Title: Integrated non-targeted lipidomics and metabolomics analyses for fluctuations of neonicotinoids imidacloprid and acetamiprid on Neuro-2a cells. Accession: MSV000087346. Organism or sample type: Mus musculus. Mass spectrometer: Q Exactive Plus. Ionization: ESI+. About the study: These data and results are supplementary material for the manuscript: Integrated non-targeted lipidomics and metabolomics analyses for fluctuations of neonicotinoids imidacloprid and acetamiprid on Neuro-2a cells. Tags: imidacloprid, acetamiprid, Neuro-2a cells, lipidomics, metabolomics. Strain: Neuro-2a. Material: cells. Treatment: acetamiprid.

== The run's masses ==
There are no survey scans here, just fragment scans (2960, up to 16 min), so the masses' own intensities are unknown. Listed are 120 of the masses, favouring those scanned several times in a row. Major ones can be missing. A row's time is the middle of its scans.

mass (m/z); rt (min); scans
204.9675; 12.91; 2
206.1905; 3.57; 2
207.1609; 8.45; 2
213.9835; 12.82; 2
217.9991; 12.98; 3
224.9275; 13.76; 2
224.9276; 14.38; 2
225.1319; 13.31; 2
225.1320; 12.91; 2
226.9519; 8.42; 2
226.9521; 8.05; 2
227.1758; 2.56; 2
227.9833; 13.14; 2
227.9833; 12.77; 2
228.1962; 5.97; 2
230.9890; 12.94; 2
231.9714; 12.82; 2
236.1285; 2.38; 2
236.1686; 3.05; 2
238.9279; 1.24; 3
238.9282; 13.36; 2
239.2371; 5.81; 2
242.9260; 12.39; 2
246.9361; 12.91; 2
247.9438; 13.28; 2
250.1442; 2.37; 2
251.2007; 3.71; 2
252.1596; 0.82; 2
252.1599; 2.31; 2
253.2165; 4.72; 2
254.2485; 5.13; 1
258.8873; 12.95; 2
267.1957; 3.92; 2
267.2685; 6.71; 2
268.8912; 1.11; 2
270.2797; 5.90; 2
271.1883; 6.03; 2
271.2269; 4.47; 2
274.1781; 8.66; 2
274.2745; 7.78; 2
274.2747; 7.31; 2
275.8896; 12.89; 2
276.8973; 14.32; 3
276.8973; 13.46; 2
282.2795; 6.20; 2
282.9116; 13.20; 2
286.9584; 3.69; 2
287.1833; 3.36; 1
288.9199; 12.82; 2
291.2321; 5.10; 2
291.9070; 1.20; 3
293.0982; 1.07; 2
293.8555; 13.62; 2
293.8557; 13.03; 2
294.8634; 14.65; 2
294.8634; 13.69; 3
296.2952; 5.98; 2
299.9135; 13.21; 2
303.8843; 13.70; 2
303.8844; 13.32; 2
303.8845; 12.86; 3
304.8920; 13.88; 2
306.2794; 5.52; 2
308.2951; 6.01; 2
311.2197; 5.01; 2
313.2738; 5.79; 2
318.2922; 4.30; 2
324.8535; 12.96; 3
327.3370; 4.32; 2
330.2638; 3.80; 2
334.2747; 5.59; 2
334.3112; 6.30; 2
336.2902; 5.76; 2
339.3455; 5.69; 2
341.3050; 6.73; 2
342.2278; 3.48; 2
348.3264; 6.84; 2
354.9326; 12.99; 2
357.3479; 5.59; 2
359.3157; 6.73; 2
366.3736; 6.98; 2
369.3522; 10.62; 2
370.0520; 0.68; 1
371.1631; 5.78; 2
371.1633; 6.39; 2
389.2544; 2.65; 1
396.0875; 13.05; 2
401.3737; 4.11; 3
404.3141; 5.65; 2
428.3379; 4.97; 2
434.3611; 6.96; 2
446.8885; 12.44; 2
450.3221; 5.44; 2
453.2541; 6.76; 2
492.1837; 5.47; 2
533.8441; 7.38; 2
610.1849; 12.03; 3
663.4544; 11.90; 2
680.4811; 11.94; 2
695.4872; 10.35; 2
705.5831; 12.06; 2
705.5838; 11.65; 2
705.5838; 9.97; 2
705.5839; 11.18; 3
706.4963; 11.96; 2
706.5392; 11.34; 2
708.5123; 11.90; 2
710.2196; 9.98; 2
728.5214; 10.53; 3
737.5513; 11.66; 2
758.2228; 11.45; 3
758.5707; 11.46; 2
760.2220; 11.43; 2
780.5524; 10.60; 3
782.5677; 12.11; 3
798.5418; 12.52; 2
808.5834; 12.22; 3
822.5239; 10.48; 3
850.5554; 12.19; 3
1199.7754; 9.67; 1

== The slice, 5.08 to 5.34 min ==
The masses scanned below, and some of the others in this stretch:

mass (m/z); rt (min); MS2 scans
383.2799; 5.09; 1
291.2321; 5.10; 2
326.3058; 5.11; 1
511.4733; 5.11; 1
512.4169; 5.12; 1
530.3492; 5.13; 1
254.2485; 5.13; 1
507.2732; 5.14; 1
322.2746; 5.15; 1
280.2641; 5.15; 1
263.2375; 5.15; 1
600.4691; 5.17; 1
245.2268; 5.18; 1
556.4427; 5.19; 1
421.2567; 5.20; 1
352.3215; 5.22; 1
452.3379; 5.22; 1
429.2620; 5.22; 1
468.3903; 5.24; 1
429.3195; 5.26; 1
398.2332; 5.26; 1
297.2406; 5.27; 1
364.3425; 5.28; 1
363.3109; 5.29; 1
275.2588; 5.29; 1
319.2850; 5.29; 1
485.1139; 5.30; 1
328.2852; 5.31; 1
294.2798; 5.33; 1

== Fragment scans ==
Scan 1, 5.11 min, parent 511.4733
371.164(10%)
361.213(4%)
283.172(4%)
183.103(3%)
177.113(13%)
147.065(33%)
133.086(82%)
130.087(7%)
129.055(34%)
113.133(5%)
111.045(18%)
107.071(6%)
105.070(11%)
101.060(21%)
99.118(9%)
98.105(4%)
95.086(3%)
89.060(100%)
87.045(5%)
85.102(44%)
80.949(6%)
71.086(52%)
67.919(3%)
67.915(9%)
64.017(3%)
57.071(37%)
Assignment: Composition C32H63O4+; not identified further. Class: Fatty Acyls. A better scan would help confirm this.
Assigned peaks: m/z 147.065 C6H11O4+; m/z 129.055 C6H9O3+; m/z 113.133 C8H17+; m/z 111.045 C6H7O2+; m/z 107.071 C4H11O3+; m/z 105.070 C8H9+; m/z 101.060 C5H9O2+; m/z 99.118 C7H15+; m/z 87.045 C4H7O2+; m/z 85.102 C6H13+; m/z 71.086 C5H11+; m/z 57.071 C4H9+

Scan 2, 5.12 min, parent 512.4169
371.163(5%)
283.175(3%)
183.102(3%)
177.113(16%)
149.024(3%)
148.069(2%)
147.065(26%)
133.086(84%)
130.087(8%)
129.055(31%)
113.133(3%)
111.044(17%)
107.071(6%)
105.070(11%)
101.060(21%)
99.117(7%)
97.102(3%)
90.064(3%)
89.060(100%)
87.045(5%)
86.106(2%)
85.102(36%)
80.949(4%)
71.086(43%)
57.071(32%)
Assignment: [M+NH4]+ of C26H54O8; a weak lead is Dodecylheptaglycol, CCCCCCCCCCCCOCCOCCOCCOCCOCCOCCOCCO or something close to it. Class: Organooxygen compounds.
Assigned peaks: m/z 177.113 C8H17O4+; m/z 147.065 C6H11O4+; m/z 133.086 C6H13O3+; m/z 129.055 C6H9O3+; m/z 111.044 C6H7O2+; m/z 107.071 C4H11O3+; m/z 105.070 C8H9+; m/z 101.060 C5H9O2+; m/z 99.117 C7H15+; m/z 89.060 C4H9O2+; m/z 87.045 C4H7O2+; m/z 85.102 C6H13+; m/z 71.086 C5H11+; m/z 57.071 C4H9+

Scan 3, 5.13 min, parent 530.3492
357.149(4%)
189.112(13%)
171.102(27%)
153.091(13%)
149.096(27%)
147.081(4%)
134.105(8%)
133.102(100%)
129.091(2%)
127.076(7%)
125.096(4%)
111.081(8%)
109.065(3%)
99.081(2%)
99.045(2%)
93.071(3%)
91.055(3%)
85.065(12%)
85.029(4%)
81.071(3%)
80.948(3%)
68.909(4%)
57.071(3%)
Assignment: Ion C31H48NO6+, likely [M+NH4]+ of C31H44O6; structure open. Class: Benzene and substituted derivatives.
Assigned peaks: m/z 189.112 C9H17O4+; m/z 171.102 C9H15O3+; m/z 153.091 C9H13O2+; m/z 149.096 C10H13O+; m/z 147.081 C10H11O+; m/z 133.102 C10H13+; m/z 127.076 C7H11O2+; m/z 111.081 C7H11O+; m/z 85.065 C5H9O+

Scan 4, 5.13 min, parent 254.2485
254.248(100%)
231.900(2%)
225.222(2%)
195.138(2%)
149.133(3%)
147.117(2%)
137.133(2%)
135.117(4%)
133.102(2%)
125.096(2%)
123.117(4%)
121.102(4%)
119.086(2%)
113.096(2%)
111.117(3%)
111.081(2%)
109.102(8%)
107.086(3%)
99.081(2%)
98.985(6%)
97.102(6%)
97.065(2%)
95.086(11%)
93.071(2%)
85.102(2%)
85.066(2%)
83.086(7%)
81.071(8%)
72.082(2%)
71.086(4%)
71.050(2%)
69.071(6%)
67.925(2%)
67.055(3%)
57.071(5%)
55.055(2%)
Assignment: Best ion formula, uncertain: C16H32NO+. A better scan would help confirm this.
Assigned peaks: m/z 254.248 C16H32NO+ precursor; m/z 225.222 C15H29O+ loss of CH3N; m/z 137.133 C10H17+; m/z 135.117 C10H15+; m/z 133.102 C10H13+; m/z 125.096 C8H13O+; m/z 123.117 C9H15+; m/z 121.102 C9H13+; m/z 119.086 C9H11+; m/z 113.096 C7H13O+; m/z 111.117 C8H15+; m/z 111.081 C7H11O+; m/z 109.102 C8H13+; m/z 107.086 C8H11+; m/z 99.081 C6H11O+; m/z 97.102 C7H13+; m/z 97.065 C6H9O+; m/z 95.086 C7H11+; m/z 93.071 C7H9+; m/z 85.102 C6H13+; m/z 85.066 C5H9O+; m/z 83.086 C6H11+; m/z 81.071 C6H9+; m/z 72.082 C4H10N+; m/z 71.086 C5H11+; m/z 71.050 C4H7O+; m/z 69.071 C5H9+; m/z 67.055 C5H7+; m/z 57.071 C4H9+; m/z 55.055 C4H7+

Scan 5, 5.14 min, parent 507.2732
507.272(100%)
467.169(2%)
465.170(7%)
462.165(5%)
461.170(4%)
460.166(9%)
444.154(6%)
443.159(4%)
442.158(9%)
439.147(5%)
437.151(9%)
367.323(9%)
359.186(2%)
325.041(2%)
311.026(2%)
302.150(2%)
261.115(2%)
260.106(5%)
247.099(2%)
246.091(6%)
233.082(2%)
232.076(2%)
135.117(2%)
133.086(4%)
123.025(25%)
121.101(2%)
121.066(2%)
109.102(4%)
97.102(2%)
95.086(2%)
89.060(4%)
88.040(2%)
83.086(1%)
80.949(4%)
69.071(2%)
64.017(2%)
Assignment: Small ions: 135.117 C10H15+, 121.101 C9H13+, 121.066 C8H9O+, 109.102 C8H13+, 97.102 C7H13+, 95.086 C7H11+, 89.060 C4H9O2+, 88.040 C3H6NO2+, 83.086 C6H11+, 69.071 C5H9+. Possible markers: 89.060 (polyethylene glycol unit).

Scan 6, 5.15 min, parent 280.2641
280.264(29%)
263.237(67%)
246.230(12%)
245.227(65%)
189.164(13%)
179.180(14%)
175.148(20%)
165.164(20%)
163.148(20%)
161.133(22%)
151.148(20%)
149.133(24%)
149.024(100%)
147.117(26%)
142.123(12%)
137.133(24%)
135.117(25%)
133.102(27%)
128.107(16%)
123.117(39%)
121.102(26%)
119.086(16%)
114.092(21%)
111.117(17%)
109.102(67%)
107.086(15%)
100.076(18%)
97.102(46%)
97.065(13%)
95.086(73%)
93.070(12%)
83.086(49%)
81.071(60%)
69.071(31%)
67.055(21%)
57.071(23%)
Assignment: Composition C18H34NO+; not identified further.
Assigned peaks: m/z 280.264 C18H34NO+ precursor; m/z 263.237 C18H31O+ loss of NH3; m/z 245.227 C18H29+ loss of H2O + NH3; m/z 179.180 C13H23+; m/z 165.164 C12H21+; m/z 163.148 C12H19+; m/z 151.148 C11H19+; m/z 149.133 C11H17+; m/z 147.117 C11H15+; m/z 142.123 C8H16NO+; m/z 137.133 C10H17+; m/z 135.117 C10H15+; m/z 133.102 C10H13+; m/z 128.107 C7H14NO+; m/z 123.117 C9H15+; m/z 121.102 C9H13+; m/z 119.086 C9H11+; m/z 114.092 C6H12NO+; m/z 111.117 C8H15+; m/z 109.102 C8H13+; m/z 107.086 C8H11+; m/z 100.076 C5H10NO+; m/z 97.102 C7H13+; m/z 97.065 C6H9O+; m/z 95.086 C7H11+; m/z 93.070 C7H9+; m/z 83.086 C6H11+; m/z 81.071 C6H9+; m/z 69.071 C5H9+; m/z 67.055 C5H7+; m/z 57.071 C4H9+

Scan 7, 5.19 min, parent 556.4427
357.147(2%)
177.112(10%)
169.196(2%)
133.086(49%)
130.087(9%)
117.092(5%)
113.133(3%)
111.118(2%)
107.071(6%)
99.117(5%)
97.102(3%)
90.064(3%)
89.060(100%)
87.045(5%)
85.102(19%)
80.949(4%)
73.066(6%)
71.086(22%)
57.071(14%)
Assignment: [M+NH4]+ of C28H58O9; probably Octaethylene glycol monododecyl ether, CCCCCCCCCCCCOCCOCCOCCOCCOCCOCCOCCOCCO or a near isomer. Class: Organooxygen compounds.
Assigned peaks: m/z 177.112 C8H17O4+; m/z 133.086 C6H13O3+; m/z 117.092 C6H13O2+; m/z 107.071 C4H11O3+; m/z 99.117 C7H15+; m/z 89.060 C4H9O2+; m/z 87.045 C4H7O2+; m/z 85.102 C6H13+; m/z 73.066 C4H9O+; m/z 71.086 C5H11+; m/z 57.071 C4H9+

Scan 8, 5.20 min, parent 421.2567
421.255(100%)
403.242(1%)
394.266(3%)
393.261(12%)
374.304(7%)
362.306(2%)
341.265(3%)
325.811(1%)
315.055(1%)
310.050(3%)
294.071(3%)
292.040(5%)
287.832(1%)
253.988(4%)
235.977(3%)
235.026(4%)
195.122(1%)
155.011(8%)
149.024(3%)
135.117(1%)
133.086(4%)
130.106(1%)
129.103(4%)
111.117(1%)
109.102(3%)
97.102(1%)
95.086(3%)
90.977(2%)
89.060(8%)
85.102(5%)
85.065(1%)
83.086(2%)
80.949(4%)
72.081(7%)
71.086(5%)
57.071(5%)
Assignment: Small ions: 135.117 C10H15+, 129.103 C6H13N2O+, 111.117 C8H15+, 109.102 C8H13+, 97.102 C7H13+, 95.086 C7H11+, 89.060 C4H9O2+, 85.102 C6H13+, 85.065 C5H9O+, 83.086 C6H11+, 72.081 C4H10N+, 71.086 C5H11+, 57.071 C4H9+. Possible markers: 89.060 (polyethylene glycol unit).

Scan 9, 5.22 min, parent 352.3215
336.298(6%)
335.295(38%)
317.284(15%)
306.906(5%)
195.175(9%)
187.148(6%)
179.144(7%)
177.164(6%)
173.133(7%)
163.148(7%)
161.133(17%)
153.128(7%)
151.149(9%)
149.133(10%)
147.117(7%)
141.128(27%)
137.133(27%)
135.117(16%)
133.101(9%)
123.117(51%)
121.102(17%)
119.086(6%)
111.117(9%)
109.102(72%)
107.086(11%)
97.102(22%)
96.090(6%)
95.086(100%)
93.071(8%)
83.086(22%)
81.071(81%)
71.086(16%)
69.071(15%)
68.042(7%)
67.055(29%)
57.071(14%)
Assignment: A weak lead: FA 22:3, C22H38O2, [M+NH4]+.
Assigned peaks: m/z 335.295 C22H39O2+ loss of NH3; m/z 317.284 C22H37O+ loss of H2O + NH3; m/z 195.175 C13H23O+; m/z 187.148 C14H19+; m/z 179.144 C12H19O+; m/z 177.164 C13H21+; m/z 173.133 C13H17+; m/z 163.148 C12H19+; m/z 161.133 C12H17+; m/z 153.128 C10H17O+; m/z 151.149 C11H19+; m/z 149.133 C11H17+; m/z 147.117 C11H15+; m/z 141.128 C9H17O+; m/z 137.133 C10H17+; m/z 135.117 C10H15+; m/z 133.101 C10H13+; m/z 123.117 C9H15+; m/z 121.102 C9H13+; m/z 119.086 C9H11+; m/z 111.117 C8H15+; m/z 109.102 C8H13+; m/z 107.086 C8H11+; m/z 97.102 C7H13+; m/z 95.086 C7H11+; m/z 93.071 C7H9+; m/z 83.086 C6H11+; m/z 81.071 C6H9+; m/z 71.086 C5H11+; m/z 69.071 C5H9+; m/z 67.055 C5H7+; m/z 57.071 C4H9+

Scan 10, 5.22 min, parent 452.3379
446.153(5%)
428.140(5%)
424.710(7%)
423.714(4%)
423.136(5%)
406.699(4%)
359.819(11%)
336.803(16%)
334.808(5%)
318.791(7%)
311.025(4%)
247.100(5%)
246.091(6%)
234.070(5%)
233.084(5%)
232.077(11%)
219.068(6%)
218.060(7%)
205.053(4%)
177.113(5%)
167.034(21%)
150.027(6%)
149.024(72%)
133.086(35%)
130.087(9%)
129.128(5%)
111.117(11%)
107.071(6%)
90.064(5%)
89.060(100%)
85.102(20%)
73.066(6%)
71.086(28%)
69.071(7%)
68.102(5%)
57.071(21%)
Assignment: Small ions: 133.086 C6H13O3+, 130.087 C6H12NO2+, 111.117 C8H15+, 107.071 C4H11O3+, 89.060 C4H9O2+, 85.102 C6H13+, 73.066 C4H9O+, 71.086 C5H11+, 69.071 C5H9+, 57.071 C4H9+. Possible markers: 133.086 (polyethylene glycol unit), 89.060 (polyethylene glycol unit).

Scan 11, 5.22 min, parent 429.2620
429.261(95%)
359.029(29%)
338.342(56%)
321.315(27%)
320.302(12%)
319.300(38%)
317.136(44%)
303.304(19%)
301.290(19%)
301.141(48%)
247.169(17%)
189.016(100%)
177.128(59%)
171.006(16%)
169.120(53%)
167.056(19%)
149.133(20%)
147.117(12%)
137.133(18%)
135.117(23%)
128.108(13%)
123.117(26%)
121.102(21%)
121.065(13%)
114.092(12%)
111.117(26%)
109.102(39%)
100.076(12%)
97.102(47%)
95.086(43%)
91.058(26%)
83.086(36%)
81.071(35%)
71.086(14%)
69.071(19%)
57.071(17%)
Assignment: Best ion formula, uncertain: C24H38NaO5+. A better scan would help confirm this.
Assigned peaks: m/z 429.261 C24H38NaO5+ precursor; m/z 317.136 C16H22NaO5+; m/z 301.290 C22H37+; m/z 301.141 C16H22NaO4+; m/z 247.169 C14H24NaO2+; m/z 189.016 C8H6NaO4+; m/z 177.128 C12H17O+; m/z 169.120 C8H18NaO2+; m/z 149.133 C11H17+; m/z 147.117 C11H15+; m/z 137.133 C10H17+; m/z 135.117 C10H15+; m/z 123.117 C9H15+; m/z 121.102 C9H13+; m/z 121.065 C8H9O+; m/z 111.117 C8H15+; m/z 109.102 C8H13+; m/z 97.102 C7H13+; m/z 95.086 C7H11+; m/z 83.086 C6H11+; m/z 81.071 C6H9+; m/z 71.086 C5H11+; m/z 69.071 C5H9+; m/z 57.071 C4H9+

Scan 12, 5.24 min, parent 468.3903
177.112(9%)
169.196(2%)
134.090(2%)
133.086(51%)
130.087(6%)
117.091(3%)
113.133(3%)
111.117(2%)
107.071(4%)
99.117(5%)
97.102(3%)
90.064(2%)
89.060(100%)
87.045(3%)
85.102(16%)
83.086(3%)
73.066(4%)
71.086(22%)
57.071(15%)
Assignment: [M+NH4]+ of C24H50O7; a weak lead is Hexaethylene glycol monododecyl ether, CCCCCCCCCCCCOCCOCCOCCOCCOCCOCCO or something close to it. Class: Organooxygen compounds.
Assigned peaks: m/z 99.117 C7H15+; m/z 85.102 C6H13+; m/z 73.066 C4H9O+; m/z 71.086 C5H11+; m/z 57.071 C4H9+

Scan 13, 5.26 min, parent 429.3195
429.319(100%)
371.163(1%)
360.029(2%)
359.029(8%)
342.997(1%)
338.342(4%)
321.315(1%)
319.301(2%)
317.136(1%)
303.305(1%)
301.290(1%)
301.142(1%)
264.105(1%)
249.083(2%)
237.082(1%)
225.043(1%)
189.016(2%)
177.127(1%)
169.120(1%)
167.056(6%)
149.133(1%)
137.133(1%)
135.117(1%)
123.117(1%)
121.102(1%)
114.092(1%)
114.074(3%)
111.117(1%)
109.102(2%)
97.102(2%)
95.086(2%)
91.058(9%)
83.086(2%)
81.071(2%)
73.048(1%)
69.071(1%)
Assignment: Composition C22H46NaO6+; not identified further. This ion alone may not settle the call.

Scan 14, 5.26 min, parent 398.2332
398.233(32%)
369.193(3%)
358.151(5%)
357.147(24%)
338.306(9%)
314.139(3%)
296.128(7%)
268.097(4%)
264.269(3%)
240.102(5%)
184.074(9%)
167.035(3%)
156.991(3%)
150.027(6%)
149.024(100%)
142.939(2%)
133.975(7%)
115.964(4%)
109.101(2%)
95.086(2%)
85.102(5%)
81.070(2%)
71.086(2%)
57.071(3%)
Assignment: Composition C24H32NO4+; not identified further.
Assigned peaks: m/z 398.233 C24H32NO4+ precursor; m/z 296.128 C18H18NO3+; m/z 268.097 C16H14NO3+; m/z 240.102 C15H14NO2+; m/z 149.024 C8H5O3+; m/z 85.102 C6H13+

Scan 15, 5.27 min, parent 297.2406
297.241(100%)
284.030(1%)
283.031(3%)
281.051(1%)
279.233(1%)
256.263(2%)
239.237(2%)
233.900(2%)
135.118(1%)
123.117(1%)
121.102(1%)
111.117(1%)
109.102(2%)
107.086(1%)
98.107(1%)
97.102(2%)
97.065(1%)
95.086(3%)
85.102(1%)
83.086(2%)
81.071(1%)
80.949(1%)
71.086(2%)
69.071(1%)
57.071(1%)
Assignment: [M+Na]+ of C16H34O3; probably 2-(2-dodecoxyethoxy)ethanol, CCCCCCCCCCCCOCCOCCO or a near isomer. Class: Organooxygen compounds. This ion alone may not settle the call.
Assigned peaks: m/z 297.241 C16H34NaO3+ precursor; m/z 239.237 C16H31O+; m/z 135.118 C10H15+; m/z 123.117 C9H15+; m/z 121.102 C9H13+; m/z 111.117 C8H15+; m/z 109.102 C8H13+; m/z 107.086 C8H11+; m/z 97.102 C7H13+; m/z 97.065 C6H9O+; m/z 95.086 C7H11+; m/z 85.102 C6H13+; m/z 83.086 C6H11+; m/z 81.071 C6H9+; m/z 71.086 C5H11+; m/z 69.071 C5H9+; m/z 57.071 C4H9+

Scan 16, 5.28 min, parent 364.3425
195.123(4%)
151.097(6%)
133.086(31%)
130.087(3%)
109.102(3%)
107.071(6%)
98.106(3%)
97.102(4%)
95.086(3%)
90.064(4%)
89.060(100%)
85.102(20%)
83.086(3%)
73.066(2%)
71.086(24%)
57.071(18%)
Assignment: [M+NH4]+ of C20H42O4; a weak lead is 2-[2-(2-tetradecoxyethoxy)ethoxy]ethanol, CCCCCCCCCCCCCCOCCOCCOCCO or something close to it. Class: Organooxygen compounds.
Assigned peaks: m/z 151.097 C6H15O4+; m/z 107.071 C4H11O3+; m/z 97.102 C7H13+; m/z 85.102 C6H13+; m/z 71.086 C5H11+; m/z 57.071 C4H9+

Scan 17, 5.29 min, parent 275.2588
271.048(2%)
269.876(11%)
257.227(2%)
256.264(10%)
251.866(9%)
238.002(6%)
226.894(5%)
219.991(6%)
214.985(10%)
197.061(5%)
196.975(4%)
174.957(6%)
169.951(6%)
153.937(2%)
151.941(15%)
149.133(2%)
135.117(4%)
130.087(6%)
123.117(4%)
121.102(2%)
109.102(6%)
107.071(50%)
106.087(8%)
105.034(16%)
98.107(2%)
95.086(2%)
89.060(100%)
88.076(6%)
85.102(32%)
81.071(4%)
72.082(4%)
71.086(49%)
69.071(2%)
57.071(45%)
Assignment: Comes out with scan 15, and together they fit one molecule, C16H34O3, as [M+Na]+ there and [M+H]+ here. [M+H]+ of C16H34O3; a weak lead is 2-(2-dodecoxyethoxy)ethanol, CCCCCCCCCCCCOCCOCCO or something close to it. Class: Organooxygen compounds.
Assigned peaks: m/z 123.117 C9H15+; m/z 109.102 C8H13+; m/z 107.071 C4H11O3+; m/z 85.102 C6H13+; m/z 81.071 C6H9+; m/z 71.086 C5H11+; m/z 57.071 C4H9+

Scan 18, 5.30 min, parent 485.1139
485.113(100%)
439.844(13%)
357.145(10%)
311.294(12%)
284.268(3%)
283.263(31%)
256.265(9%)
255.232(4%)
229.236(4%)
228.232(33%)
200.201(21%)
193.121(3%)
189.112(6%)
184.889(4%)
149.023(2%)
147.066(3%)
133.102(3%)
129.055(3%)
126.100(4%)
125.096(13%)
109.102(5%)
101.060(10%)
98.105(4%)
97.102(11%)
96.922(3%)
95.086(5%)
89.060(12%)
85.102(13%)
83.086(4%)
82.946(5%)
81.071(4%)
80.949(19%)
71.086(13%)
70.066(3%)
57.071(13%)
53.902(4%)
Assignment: Best ion formula, uncertain: C23H21F3N2NaO3S+. This ion alone may not settle the call.

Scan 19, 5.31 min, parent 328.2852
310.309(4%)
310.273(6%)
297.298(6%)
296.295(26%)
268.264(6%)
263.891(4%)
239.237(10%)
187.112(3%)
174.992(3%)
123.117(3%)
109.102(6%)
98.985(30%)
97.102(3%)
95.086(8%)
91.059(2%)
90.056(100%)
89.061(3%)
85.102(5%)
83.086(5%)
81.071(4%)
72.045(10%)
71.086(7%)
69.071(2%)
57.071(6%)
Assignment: Ion C19H38NO3+, likely [M+H]+ of C19H37NO3; structure open.
Assigned peaks: m/z 268.264 C17H34NO+ loss of C2H4O2; m/z 239.237 C16H31O+ loss of C3H7NO2; m/z 109.102 C8H13+; m/z 95.086 C7H11+; m/z 90.056 C3H8NO2+; m/z 85.102 C6H13+; m/z 83.086 C6H11+; m/z 81.071 C6H9+; m/z 72.045 C3H6NO+; m/z 71.086 C5H11+; m/z 57.071 C4H9+
Ranked candidates for C19H37NO3 [M+H]+: 0.10 Ala-C16:0, CCCCCCCCCCCCCCCC(=O)NC(C)C(=O)O; 0.90 not listed

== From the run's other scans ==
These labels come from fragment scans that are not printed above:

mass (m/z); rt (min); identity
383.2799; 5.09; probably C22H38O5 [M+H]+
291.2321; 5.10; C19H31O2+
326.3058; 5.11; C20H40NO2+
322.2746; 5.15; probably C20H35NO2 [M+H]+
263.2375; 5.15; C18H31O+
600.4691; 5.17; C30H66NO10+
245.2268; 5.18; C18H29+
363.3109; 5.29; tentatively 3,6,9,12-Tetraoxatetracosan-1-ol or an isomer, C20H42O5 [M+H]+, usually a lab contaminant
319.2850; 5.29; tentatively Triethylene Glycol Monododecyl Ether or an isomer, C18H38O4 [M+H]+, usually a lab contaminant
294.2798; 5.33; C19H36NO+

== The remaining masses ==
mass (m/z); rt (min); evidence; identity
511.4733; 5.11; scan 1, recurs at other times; probably C32H63O4+ (perhaps background, or a peak's tail)
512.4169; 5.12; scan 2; tentatively Dodecylheptaglycol or an isomer, C26H54O8 [M+NH4]+, usually a lab contaminant
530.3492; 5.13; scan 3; probably C31H44O6 [M+NH4]+
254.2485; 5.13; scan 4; tentatively C16H32NO+
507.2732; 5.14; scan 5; no label
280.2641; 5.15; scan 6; C18H34NO+
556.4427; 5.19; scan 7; likely Octaethylene glycol monododecyl ether or an isomer, C28H58O9 [M+NH4]+, usually a lab contaminant
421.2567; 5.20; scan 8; no label
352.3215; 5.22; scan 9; tentatively FA 22:3, C22H38O2 [M+NH4]+
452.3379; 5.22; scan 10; no label
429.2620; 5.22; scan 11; tentatively C24H38NaO5+
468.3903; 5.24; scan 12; tentatively Hexaethylene glycol monododecyl ether or an isomer, C24H50O7 [M+NH4]+, usually a lab contaminant
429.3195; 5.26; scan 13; probably C22H46NaO6+
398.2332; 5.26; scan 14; C24H32NO4+
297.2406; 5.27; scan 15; likely 2-(2-dodecoxyethoxy)ethanol or an isomer, C16H34O3 [M+Na]+, usually a lab contaminant
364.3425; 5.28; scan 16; tentatively 2-[2-(2-tetradecoxyethoxy)ethoxy]ethanol or an isomer, C20H42O4 [M+NH4]+, usually a lab contaminant
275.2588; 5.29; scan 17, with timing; probably [M+H]+ of the molecule that gives 297.2406 (likely 2-(2-dodecoxyethoxy)ethanol or an isomer), usually a lab contaminant
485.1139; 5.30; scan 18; tentatively C23H21F3N2NaO3S+
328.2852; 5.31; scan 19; probably C19H37NO3 [M+H]+

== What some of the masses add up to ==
- At 5.27 min, 2 masses probably come from one molecule, likely 2-(2-dodecoxyethoxy)ethanol or an isomer (C16H34O3), usually a lab contaminant: 297.2406 [M+Na]+ and 275.2588 [M+H]+.